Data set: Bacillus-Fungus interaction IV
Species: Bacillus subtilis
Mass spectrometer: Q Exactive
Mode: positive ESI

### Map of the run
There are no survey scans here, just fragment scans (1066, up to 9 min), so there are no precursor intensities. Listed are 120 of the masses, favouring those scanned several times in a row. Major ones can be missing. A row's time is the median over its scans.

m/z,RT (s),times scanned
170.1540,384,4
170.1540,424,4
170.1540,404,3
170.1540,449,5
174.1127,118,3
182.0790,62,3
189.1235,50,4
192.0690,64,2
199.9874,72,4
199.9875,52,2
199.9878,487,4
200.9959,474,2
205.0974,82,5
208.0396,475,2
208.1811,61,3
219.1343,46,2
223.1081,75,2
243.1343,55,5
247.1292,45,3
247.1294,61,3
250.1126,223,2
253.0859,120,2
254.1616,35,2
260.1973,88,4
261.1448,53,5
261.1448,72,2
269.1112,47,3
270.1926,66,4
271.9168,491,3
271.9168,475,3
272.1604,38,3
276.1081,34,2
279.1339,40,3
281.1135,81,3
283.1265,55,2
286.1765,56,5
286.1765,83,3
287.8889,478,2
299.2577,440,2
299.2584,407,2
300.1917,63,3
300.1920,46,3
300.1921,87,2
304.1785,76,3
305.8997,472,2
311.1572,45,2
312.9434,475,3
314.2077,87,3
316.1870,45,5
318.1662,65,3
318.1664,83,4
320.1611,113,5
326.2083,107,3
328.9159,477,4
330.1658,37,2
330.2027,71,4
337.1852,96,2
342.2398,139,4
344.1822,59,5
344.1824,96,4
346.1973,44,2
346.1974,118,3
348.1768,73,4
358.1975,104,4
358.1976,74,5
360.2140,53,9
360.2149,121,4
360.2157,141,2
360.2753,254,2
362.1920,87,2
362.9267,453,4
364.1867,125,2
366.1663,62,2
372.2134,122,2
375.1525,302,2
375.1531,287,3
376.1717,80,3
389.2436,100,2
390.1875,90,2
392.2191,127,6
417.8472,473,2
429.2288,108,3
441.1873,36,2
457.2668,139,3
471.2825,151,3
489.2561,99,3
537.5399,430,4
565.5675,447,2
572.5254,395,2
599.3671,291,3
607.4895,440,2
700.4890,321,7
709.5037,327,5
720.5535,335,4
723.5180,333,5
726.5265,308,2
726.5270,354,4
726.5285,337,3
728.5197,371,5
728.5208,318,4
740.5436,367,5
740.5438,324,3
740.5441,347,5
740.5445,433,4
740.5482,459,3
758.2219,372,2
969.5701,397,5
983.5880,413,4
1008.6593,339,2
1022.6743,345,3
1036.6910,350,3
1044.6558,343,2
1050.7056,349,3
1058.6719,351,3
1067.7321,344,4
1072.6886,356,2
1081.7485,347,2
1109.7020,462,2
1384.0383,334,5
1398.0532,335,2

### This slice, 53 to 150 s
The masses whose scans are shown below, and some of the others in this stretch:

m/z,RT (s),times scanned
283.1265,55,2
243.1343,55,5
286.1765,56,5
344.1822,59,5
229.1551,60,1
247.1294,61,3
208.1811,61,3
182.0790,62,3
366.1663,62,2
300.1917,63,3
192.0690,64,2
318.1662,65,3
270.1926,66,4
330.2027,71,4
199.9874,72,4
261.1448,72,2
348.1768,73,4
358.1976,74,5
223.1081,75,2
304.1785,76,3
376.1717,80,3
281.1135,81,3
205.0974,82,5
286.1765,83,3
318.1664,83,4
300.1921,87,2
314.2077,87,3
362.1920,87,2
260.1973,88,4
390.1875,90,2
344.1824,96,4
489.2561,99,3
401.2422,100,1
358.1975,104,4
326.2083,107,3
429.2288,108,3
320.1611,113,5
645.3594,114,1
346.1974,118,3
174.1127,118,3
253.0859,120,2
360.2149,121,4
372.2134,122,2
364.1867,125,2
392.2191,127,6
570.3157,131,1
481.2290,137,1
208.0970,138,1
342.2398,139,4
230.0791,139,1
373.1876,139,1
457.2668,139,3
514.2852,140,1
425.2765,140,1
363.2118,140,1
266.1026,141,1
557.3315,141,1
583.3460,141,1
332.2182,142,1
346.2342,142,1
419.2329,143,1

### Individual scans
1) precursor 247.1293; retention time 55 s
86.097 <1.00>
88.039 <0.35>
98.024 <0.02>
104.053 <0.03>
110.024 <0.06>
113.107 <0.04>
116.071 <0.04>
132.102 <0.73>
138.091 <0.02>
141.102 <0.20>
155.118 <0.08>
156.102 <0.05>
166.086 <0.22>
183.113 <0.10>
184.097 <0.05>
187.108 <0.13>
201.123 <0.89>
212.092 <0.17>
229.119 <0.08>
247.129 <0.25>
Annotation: [M+H]+, C10H18N2O5, CC(C)CC(NC(=O)C(N)CC(=O)O)C(=O)O, aspartylleucine [level 2] No standard was run, so an isomer is possible. (Organic acids and derivatives > Carboxylic acids and derivatives).
Annotated peaks: 86.097 = C5H12N+; 88.039 = C3H6NO2+; 98.024 = C4H4NO2+; 110.024 = C5H4NO2+; 113.107 = C6H13N2+; 116.071 = C5H10NO2+; 132.102 = C6H14NO2+; 141.102 = C7H13N2O+; 155.118 = C8H15N2O+; 156.102 = C8H14NO2+; 166.086 = C9H12NO2+; 183.113 = C9H15N2O2+; 184.097 = C9H14NO3+; 187.108 = C8H15N2O3+; 201.123 = C9H17N2O3+; 212.092 = C10H14NO4+; 229.119 = C10H17N2O4+; 247.129 = precursor

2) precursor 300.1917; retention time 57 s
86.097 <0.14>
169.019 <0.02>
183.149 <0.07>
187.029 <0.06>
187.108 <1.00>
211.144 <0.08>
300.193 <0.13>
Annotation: Likely formula C14H25N3O4 ([M+H]+, ion C14H26N3O4+).
Annotated peaks: 86.097 = C5H12N+; 183.149 = C10H19N2O+; 187.108 = C8H15N2O3+; 211.144 = C11H19N2O2+; 300.193 = precursor

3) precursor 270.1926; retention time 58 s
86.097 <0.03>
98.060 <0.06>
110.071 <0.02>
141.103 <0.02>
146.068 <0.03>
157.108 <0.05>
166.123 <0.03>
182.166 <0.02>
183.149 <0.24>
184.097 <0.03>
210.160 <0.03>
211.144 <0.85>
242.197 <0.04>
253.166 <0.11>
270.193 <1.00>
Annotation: Likely formula C12H23N5O2 ([M+H]+, ion C12H24N5O2+). Class: Carboxylic acids and derivatives.
Annotated peaks: 86.097 = C5H12N+; 98.060 = C5H8NO+; 157.108 = C6H13N4O+; 183.149 = C10H19N2O+; 211.144 = C11H19N2O2+; 242.197 = C11H24N5O+; 253.166 = C12H21N4O2+; 270.193 = precursor
Ranked candidates for C12H23N5O2 [M+H]+: cyclo(L-Leu-Arg), CC(C)CC1NC(=O)C(CCCNC(=N)N)NC1=O (0.44); CCC(C)C1NC(=O)C(CCCNC(=N)N)NC1=O (in silico) (0.07); not listed (0.49)

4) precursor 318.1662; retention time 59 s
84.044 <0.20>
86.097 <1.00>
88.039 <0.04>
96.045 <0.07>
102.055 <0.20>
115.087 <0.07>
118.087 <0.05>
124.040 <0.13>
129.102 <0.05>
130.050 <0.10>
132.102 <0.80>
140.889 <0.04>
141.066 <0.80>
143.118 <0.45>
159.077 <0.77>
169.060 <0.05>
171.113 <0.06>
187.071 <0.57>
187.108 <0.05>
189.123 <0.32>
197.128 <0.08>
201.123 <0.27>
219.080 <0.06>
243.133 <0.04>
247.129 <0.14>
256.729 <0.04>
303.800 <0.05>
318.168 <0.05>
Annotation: Likely formula C13H23N3O6 ([M+H]+, ion C13H24N3O6+).
Annotated peaks: 84.044 = C4H6NO+; 86.097 = C5H12N+; 96.045 = C5H6NO+; 102.055 = C4H8NO2+; 115.087 = C5H11N2O+; 118.087 = C5H12NO2+; 124.040 = C6H6NO2+; 129.102 = C6H13N2O+; 130.050 = C5H8NO3+; 132.102 = C6H14NO2+; 141.066 = C6H9N2O2+; 143.118 = C7H15N2O+; 159.077 = C6H11N2O3+; 169.060 = C7H9N2O3+; 171.113 = C8H15N2O2+; 187.071 = C7H11N2O4+; 187.108 = C8H15N2O3+; 189.123 = C8H17N2O3+; 197.128 = C10H17N2O2+; 201.123 = C9H17N2O3+; 243.133 = C11H19N2O4+; 247.129 = C10H19N2O5+; 318.168 = precursor

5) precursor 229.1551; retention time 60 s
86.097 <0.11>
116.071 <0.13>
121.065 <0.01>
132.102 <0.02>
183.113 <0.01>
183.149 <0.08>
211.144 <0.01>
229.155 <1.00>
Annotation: The ion is C11H21N2O3+. Class: Carboxylic acids and derivatives. Possibly formed in the source.
Annotated peaks: 86.097 = C5H12N+; 116.071 = C5H10NO2+; 121.065 = C8H9O+; 132.102 = C6H14NO2+; 183.113 = C9H15N2O2+; 183.149 = C10H19N2O+; 211.144 = C11H19N2O2+; 229.155 = precursor

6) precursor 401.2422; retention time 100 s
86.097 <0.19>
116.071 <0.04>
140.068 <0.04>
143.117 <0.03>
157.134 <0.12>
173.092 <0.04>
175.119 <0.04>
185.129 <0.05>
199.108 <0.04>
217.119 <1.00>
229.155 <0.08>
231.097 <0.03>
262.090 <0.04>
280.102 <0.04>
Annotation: Likely formula C18H32N4O6 ([M+H]+, ion C18H33N4O6+). Class: Polypeptides.
Annotated peaks: 86.097 = C5H12N+; 116.071 = C5H10NO2+; 157.134 = C8H17N2O+; 185.129 = C9H17N2O2+; 217.119 = C9H17N2O4+; 229.155 = C11H21N2O3+
Ranked candidates for C18H32N4O6 [M+H]+: CCC(C)C(NC(=O)C(C)N)C(=O)N1CCCC1C(=O)NC(C(=O)O)C(C)O (in silico) (0.09); CC(C)CC(NC(=O)C(C)N)C(=O)N1CCCC1C(=O)NC(C(=O)O)C(C)O (in silico) (0.08); Ala-Leu-Thr-Pro, CC(C)CC(NC(=O)C(C)N)C(=O)NC(C(=O)N1CCCC1C(=O)O)C(C)O (0.03); not listed (0.80)

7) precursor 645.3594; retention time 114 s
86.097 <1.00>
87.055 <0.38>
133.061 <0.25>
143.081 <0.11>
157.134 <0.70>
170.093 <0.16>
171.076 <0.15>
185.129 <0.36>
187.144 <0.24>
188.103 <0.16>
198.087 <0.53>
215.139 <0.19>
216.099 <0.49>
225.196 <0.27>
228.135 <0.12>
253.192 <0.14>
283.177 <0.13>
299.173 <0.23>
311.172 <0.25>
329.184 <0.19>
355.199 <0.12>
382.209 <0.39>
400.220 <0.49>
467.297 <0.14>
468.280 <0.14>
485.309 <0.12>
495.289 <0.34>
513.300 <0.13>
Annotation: Likely formula C27H48N8O10 ([M+H]+, ion C27H49N8O10+). Class: Carboxylic acids and derivatives.
Annotated peaks: 86.097 = C5H12N+; 87.055 = C3H7N2O+; 133.061 = C4H9N2O3+; 143.081 = C6H11N2O2+; 157.134 = C8H17N2O+; 170.093 = C7H12N3O2+; 171.076 = C7H11N2O3+; 185.129 = C9H17N2O2+; 187.144 = C9H19N2O2+; 188.103 = C7H14N3O3+; 198.087 = C8H12N3O3+; 215.139 = C10H19N2O3+; 225.196 = C13H25N2O+; 228.135 = C10H18N3O3+; 253.192 = C14H25N2O2+; 283.177 = C13H23N4O3+; 329.184 = C15H21N8O+; 400.220 = C17H30N5O6+; 513.300 = C18H41N8O9+

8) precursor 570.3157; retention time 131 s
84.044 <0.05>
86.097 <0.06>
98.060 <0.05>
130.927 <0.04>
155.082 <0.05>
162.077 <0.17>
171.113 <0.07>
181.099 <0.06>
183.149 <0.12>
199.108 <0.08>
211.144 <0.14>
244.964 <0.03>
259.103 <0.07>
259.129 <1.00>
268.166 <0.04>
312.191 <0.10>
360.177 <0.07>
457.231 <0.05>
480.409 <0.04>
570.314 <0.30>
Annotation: Low-mass fragments fit 86.097 C5H12N+, 84.044 C4H6NO+.

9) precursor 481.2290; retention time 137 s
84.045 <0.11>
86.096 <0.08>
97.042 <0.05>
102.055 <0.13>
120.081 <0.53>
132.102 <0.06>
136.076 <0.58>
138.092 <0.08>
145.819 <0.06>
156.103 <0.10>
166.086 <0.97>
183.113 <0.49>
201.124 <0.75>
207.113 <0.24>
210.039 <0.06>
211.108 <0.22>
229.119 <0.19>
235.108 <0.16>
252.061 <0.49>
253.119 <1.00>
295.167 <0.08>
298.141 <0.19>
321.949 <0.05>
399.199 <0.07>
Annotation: Likely formula C22H32N4O8 ([M+H]+, ion C22H33N4O8+). Class: Polypeptides.
Annotated peaks: 84.045 = C4H6NO+; 86.096 = C5H12N+; 102.055 = C4H8NO2+; 120.081 = C8H10N+; 132.102 = C6H14NO2+; 136.076 = C8H10NO+; 138.092 = C8H12NO+; 156.103 = C8H14NO2+; 166.086 = C9H12NO2+; 183.113 = C9H15N2O2+; 201.124 = C9H17N2O3+; 207.113 = C11H15N2O2+; 211.108 = C10H15N2O3+; 229.119 = C10H17N2O4+; 235.108 = C12H15N2O3+; 252.061 = C10H10N3O5+; 253.119 = C12H17N2O4+; 295.167 = C15H23N2O4+; 298.141 = C13H20N3O5+
Ranked candidates for C22H32N4O8 [M+H]+: CC(C)C(NC(=O)C(N)CCC(=O)O)C(=O)NC(CO)C(=O)NC(Cc1ccccc1)C(=O)O (in silico) (0.19); not listed (0.81)

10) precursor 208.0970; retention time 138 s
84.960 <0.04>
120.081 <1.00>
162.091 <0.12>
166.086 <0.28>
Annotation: C11H13NO3, seen as [M+H]+. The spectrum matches N-acetylphenylalanine, CC(=O)NC(Cc1ccccc1)C(=O)O (MSI level 2). Compound class: Organic acids and derivatives / Carboxylic acids and derivatives.
Annotated peaks: 120.081 = C8H10N+ phenylalanine immonium; 162.091 = C10H12NO+; 166.086 = C9H12NO2+

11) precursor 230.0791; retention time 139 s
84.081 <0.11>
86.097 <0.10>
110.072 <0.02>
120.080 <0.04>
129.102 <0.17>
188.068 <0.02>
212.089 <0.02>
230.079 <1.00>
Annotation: Comes out with scan 10, and together they fit one molecule, C11H13NO3, as [M+H]+ there and [M+Na]+ here. The ion is then C11H13NNaO3+.

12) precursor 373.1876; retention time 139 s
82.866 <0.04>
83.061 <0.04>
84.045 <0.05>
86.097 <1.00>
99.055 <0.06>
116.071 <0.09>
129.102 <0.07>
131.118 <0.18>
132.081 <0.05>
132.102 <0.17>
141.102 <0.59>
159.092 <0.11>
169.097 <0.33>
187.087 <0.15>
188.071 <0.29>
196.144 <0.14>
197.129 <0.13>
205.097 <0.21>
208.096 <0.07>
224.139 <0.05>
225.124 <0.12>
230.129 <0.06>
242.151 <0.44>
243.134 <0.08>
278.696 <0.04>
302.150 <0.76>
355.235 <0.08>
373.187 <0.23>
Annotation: [M+H]+ of C19H24N4O4; probably CC(N)C(=O)N1CCCC1C(=O)NC(Cc1c[nH]c2ccccc12)C(=O)O or a near isomer.
Annotated peaks: 84.045 = C4H6NO+; 86.097 = C5H12N+; 99.055 = C4H7N2O+; 116.071 = C5H10NO2+; 129.102 = C6H13N2O+; 131.118 = C6H15N2O+; 132.081 = C9H10N+; 132.102 = C6H14NO2+; 141.102 = C7H13N2O+; 159.092 = C10H11N2+; 169.097 = C8H13N2O2+; 187.087 = C11H11N2O+; 188.071 = C11H10NO2+; 196.144 = C10H18N3O+; 197.129 = C10H17N2O2+; 205.097 = C11H13N2O2+; 224.139 = C11H18N3O2+; 225.124 = C11H17N2O3+; 230.129 = C13H16N3O+; 242.151 = C11H20N3O3+; 243.134 = C11H19N2O4+; 302.150 = C16H20N3O3+; 373.187 = precursor

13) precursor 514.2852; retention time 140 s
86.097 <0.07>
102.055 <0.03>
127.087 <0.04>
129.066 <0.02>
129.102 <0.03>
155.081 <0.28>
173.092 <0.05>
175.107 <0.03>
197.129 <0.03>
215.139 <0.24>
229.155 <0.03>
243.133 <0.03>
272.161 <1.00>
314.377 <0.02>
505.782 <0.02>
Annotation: Ion formula probably C23H40N5O8+. A better scan would help confirm this.
Annotated peaks: 86.097 = C5H12N+; 127.087 = C6H11N2O+; 155.081 = C7H11N2O2+; 173.092 = C7H13N2O3+; 215.139 = C10H19N2O3+; 272.161 = C12H22N3O4+

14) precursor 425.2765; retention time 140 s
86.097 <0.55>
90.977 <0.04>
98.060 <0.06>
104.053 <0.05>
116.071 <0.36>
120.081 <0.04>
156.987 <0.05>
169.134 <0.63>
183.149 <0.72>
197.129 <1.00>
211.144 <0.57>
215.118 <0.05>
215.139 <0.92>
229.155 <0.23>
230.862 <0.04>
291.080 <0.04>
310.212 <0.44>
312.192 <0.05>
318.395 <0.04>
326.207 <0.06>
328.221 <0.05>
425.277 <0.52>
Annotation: Likely formula C21H36N4O5 ([M+H]+, ion C21H37N4O5+).
Annotated peaks: 86.097 = C5H12N+; 98.060 = C5H8NO+; 116.071 = C5H10NO2+; 120.081 = C8H10N+; 169.134 = C9H17N2O+; 183.149 = C10H19N2O+; 197.129 = C10H17N2O2+; 211.144 = C11H19N2O2+; 215.118 = C13H15N2O+; 215.139 = C10H19N2O3+; 229.155 = C11H21N2O3+; 310.212 = C16H28N3O3+; 312.192 = C15H26N3O4+; 326.207 = C16H28N3O4+; 425.277 = precursor
Ranked candidates for C21H36N4O5 [M+H]+: CC(C)CC(N)C(=O)N1CCCC1C(=O)NC(C(=O)N1CCCC1C(=O)O)C(C)C (in silico) (0.14); CCC(C)C(N)C(=O)N1CCCC1C(=O)NC(C(=O)N1CCCC1C(=O)O)C(C)C (in silico) (0.04); not listed (0.82)

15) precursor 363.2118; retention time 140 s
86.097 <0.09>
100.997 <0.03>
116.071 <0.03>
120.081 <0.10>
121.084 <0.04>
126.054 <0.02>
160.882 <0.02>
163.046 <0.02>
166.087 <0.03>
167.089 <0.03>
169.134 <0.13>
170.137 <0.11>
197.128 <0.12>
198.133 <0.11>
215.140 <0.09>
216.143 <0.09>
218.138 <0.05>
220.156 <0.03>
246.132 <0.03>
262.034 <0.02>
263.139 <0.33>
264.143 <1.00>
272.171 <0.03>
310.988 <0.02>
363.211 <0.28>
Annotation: Low-mass fragments fit 169.134 C9H17N2O+, 120.081 C8H10N+, 86.097 C5H12N+.

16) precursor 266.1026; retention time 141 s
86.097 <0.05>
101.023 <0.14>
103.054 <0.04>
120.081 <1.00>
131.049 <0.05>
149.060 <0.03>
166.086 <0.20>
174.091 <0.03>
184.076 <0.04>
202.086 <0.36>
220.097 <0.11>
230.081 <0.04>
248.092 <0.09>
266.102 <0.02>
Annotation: Likely N-succinyl-phenylalanine, O=C(O)CCC(=O)NC(Cc1ccccc1)C(=O)O (C13H15NO5, [M+H]+). Class: Carboxylic acids and derivatives.
Annotated peaks: 86.097 = C5H12N+; 101.023 = C4H5O3+ (*C(=O)CCC(=O)O); 120.081 = C8H10N+ phenylalanine immonium; 131.049 = C9H7O+; 166.086 = C9H12NO2+ (*NC(Cc1ccccc1)C(=O)O); 202.086 = C12H12NO2+; 220.097 = C12H14NO3+; 248.092 = C13H14NO4+; 266.102 = precursor
Ranked candidates for C13H15NO5 [M+H]+: N-succinyl-phenylalanine, O=C(O)CCC(=O)NC(Cc1ccccc1)C(=O)O (0.74); not listed (0.26)

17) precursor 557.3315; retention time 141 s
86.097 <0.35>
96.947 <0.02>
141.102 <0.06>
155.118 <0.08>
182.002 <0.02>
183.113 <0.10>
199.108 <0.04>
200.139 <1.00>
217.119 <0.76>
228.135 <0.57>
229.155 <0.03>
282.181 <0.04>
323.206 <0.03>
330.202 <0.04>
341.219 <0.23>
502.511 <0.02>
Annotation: Likely formula C25H44N6O8 ([M+H]+, ion C25H45N6O8+). Class: Polypeptides.
Annotated peaks: 86.097 = C5H12N+; 141.102 = C7H13N2O+; 155.118 = C8H15N2O+; 183.113 = C9H15N2O2+; 199.108 = C9H15N2O3+; 200.139 = C9H18N3O2+; 228.135 = C10H18N3O3+; 282.181 = C14H24N3O3+; 330.202 = C15H28N3O5+

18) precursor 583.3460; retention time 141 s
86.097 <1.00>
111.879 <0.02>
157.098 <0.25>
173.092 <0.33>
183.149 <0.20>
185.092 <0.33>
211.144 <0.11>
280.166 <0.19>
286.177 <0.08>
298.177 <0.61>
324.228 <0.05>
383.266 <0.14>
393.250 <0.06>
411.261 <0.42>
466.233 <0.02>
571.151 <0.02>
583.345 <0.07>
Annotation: Likely formula C27H46N6O8 ([M+H]+, ion C27H47N6O8+). Class: Polypeptides.
Annotated peaks: 86.097 = C5H12N+; 157.098 = C7H13N2O2+; 173.092 = C7H13N2O3+; 183.149 = C10H19N2O+; 185.092 = C8H13N2O3+; 211.144 = C11H19N2O2+; 280.166 = C14H22N3O3+; 286.177 = C13H24N3O4+; 298.177 = C14H24N3O4+; 324.228 = C17H30N3O3+; 411.261 = C20H35N4O5+; 583.345 = precursor

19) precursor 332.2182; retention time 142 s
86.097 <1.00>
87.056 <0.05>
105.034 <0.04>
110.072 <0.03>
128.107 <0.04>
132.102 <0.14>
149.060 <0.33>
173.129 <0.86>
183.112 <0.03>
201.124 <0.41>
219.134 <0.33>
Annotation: Likely formula C15H29N3O5 ([M+H]+, ion C15H30N3O5+).
Annotated peaks: 86.097 = C5H12N+; 87.056 = C3H7N2O+; 128.107 = C7H14NO+; 132.102 = C6H14NO2+; 149.060 = C9H9O2+; 173.129 = C8H17N2O2+; 201.124 = C9H17N2O3+; 219.134 = C9H19N2O4+
Ranked candidates for C15H29N3O5 [M+H]+: Ile-Ser-Ile, CCC(C)C(N)C(=O)NC(CO)C(=O)NC(C(=O)O)C(C)CC (0.11); Leu-Ser-Leu, CC(C)CC(N)C(=O)NC(CO)C(=O)NC(CC(C)C)C(=O)O (0.06); Ile-Ser-Leu, CCC(C)C(N)C(=O)NC(CO)C(=O)NC(CC(C)C)C(=O)O (0.04); Leu-Ser-Ile, CCC(C)C(NC(=O)C(CO)NC(=O)C(N)CC(C)C)C(=O)O (0.04); not listed (0.75)

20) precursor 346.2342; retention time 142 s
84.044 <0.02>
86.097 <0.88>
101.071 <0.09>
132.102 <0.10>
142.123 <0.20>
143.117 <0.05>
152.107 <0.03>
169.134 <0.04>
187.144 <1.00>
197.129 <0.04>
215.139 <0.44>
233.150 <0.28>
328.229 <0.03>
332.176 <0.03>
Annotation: Likely formula C16H31N3O5 ([M+H]+, ion C16H32N3O5+). Class: Polypeptides.
Annotated peaks: 86.097 = C5H12N+; 101.071 = C4H9N2O+; 132.102 = C6H14NO2+; 142.123 = C8H16NO+; 143.117 = C7H15N2O+; 169.134 = C9H17N2O+; 187.144 = C9H19N2O2+; 215.139 = C10H19N2O3+; 233.150 = C10H21N2O4+
Ranked candidates for C16H31N3O5 [M+H]+: Thr-Ile-Ile, CCC(C)C(NC(=O)C(NC(=O)C(N)C(C)O)C(C)CC)C(=O)O (0.13); Thr-Ile-Leu, CCC(C)C(NC(=O)C(N)C(C)O)C(=O)NC(CC(C)C)C(=O)O (0.07); Thr-Leu-Ile, CCC(C)C(NC(=O)C(CC(C)C)NC(=O)C(N)C(C)O)C(=O)O (0.05); not listed (0.75)

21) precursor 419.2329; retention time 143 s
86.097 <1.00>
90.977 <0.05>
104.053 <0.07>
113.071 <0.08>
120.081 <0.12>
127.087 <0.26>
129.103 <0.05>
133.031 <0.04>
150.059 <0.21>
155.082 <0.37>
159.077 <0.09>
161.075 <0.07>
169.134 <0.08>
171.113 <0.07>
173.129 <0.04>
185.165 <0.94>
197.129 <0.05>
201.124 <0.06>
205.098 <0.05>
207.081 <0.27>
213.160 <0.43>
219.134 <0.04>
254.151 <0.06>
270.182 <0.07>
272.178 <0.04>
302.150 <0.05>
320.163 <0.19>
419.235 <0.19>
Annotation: Likely formula C18H34N4O5S ([M+H]+, ion C18H35N4O5S+).
Annotated peaks: 86.097 = C5H12N+; 104.053 = C4H10NS+; 113.071 = C5H9N2O+; 120.081 = C8H10N+; 127.087 = C6H11N2O+; 129.103 = C6H13N2O+; 150.059 = C5H12NO2S+; 155.082 = C7H11N2O2+; 159.077 = C6H11N2O3+; 161.075 = C6H13N2OS+; 169.134 = C9H17N2O+; 171.113 = C8H15N2O2+; 185.165 = C10H21N2O+; 197.129 = C10H17N2O2+; 201.124 = C9H17N2O3+; 205.098 = C11H13N2O2+; 213.160 = C11H21N2O2+; 219.134 = C9H19N2O4+; 254.151 = C12H20N3O3+; 270.182 = C13H24N3O3+; 320.163 = C13H26N3O4S+; 419.235 = precursor

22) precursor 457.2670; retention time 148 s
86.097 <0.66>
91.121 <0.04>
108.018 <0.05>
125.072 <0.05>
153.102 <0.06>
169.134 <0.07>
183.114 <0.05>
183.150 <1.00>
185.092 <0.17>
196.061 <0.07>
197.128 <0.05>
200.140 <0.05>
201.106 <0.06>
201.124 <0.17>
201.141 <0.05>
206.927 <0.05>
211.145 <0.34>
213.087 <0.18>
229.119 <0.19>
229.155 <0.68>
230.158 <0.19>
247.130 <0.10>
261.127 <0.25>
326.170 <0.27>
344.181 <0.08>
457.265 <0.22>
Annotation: Likely formula C21H36N4O7 ([M+H]+, ion C21H37N4O7+).
Annotated peaks: 86.097 = C5H12N+; 125.072 = C6H9N2O+; 153.102 = C8H13N2O+; 169.134 = C9H17N2O+; 183.114 = C9H15N2O2+; 183.150 = C10H19N2O+; 185.092 = C8H13N2O3+; 196.061 = C9H10NO4+; 197.128 = C10H17N2O2+; 200.140 = C9H18N3O2+; 201.124 = C9H17N2O3+; 211.145 = C11H19N2O2+; 213.087 = C9H13N2O4+; 229.119 = C10H17N2O4+; 229.155 = C11H21N2O3+; 247.130 = C10H19N2O5+; 344.181 = C15H26N3O6+; 457.265 = precursor

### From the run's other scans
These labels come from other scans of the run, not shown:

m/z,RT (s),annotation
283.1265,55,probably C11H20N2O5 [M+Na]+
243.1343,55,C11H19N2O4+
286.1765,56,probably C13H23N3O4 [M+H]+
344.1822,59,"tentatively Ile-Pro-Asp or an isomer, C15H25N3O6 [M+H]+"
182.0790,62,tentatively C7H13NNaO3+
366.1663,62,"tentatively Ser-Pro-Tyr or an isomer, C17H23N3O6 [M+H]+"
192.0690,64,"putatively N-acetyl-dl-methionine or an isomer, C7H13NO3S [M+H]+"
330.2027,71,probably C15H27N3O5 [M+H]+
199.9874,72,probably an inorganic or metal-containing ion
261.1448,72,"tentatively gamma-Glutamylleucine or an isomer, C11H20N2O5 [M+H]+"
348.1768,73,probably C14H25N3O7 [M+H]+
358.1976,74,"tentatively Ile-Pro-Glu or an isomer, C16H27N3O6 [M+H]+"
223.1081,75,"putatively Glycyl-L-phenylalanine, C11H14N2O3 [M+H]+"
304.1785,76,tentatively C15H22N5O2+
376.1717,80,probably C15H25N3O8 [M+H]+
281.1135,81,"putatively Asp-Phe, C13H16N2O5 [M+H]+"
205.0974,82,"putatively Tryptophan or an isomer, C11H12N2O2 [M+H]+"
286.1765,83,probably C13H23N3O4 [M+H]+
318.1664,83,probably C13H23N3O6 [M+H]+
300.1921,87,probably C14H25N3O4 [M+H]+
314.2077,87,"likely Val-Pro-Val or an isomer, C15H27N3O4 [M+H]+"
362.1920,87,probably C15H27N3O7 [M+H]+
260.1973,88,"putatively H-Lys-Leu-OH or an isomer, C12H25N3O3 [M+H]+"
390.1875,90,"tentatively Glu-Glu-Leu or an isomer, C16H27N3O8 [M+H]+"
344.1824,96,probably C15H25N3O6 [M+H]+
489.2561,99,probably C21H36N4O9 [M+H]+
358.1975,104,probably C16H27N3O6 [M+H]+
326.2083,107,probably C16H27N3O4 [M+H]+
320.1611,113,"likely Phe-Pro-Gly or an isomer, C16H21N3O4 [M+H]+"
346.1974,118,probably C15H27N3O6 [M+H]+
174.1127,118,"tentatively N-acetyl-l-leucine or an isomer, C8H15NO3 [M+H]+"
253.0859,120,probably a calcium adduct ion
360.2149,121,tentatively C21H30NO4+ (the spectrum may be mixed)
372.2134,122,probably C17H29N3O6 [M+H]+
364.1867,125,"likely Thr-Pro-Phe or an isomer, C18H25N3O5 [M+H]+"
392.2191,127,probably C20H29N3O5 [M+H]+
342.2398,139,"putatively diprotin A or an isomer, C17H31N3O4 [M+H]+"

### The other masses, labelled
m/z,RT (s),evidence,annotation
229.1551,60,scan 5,C11H21N2O3+
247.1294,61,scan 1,"putatively aspartylleucine or an isomer, C10H18N2O5 [M+H]+"
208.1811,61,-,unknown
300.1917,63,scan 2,probably C14H25N3O4 [M+H]+
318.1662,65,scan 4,probably C13H23N3O6 [M+H]+
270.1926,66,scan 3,probably C12H23N5O2 [M+H]+
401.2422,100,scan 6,probably C18H32N4O6 [M+H]+
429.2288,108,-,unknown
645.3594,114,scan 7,probably C27H48N8O10 [M+H]+
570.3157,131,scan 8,unknown
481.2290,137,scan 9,probably C22H32N4O8 [M+H]+
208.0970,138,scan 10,"putatively N-acetylphenylalanine, C11H13NO3 [M+H]+"
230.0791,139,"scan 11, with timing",probably [M+Na]+ of the molecule that gives 208.0970 (putatively N-acetylphenylalanine)
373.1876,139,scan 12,"likely CC(N)C(=O)N1CCCC1C(=O)NC(Cc1c[nH]c2ccccc12)C(=O)O or an isomer, C19H24N4O4 [M+H]+"
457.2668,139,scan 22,probably C21H36N4O7 [M+H]+
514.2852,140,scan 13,tentatively C23H40N5O8+
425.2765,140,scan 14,probably C21H36N4O5 [M+H]+
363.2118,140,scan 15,unknown
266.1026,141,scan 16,"likely N-succinyl-phenylalanine, C13H15NO5 [M+H]+"
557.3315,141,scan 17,probably C25H44N6O8 [M+H]+
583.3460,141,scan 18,probably C27H46N6O8 [M+H]+
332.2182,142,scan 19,probably C15H29N3O5 [M+H]+
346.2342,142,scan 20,probably C16H31N3O5 [M+H]+
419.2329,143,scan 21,probably C18H34N4O5S [M+H]+

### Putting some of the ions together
- At 138 s, 2 masses probably come from one molecule, putatively N-acetylphenylalanine (C11H13NO3): 208.0970 [M+H]+ and 230.0791 [M+Na]+.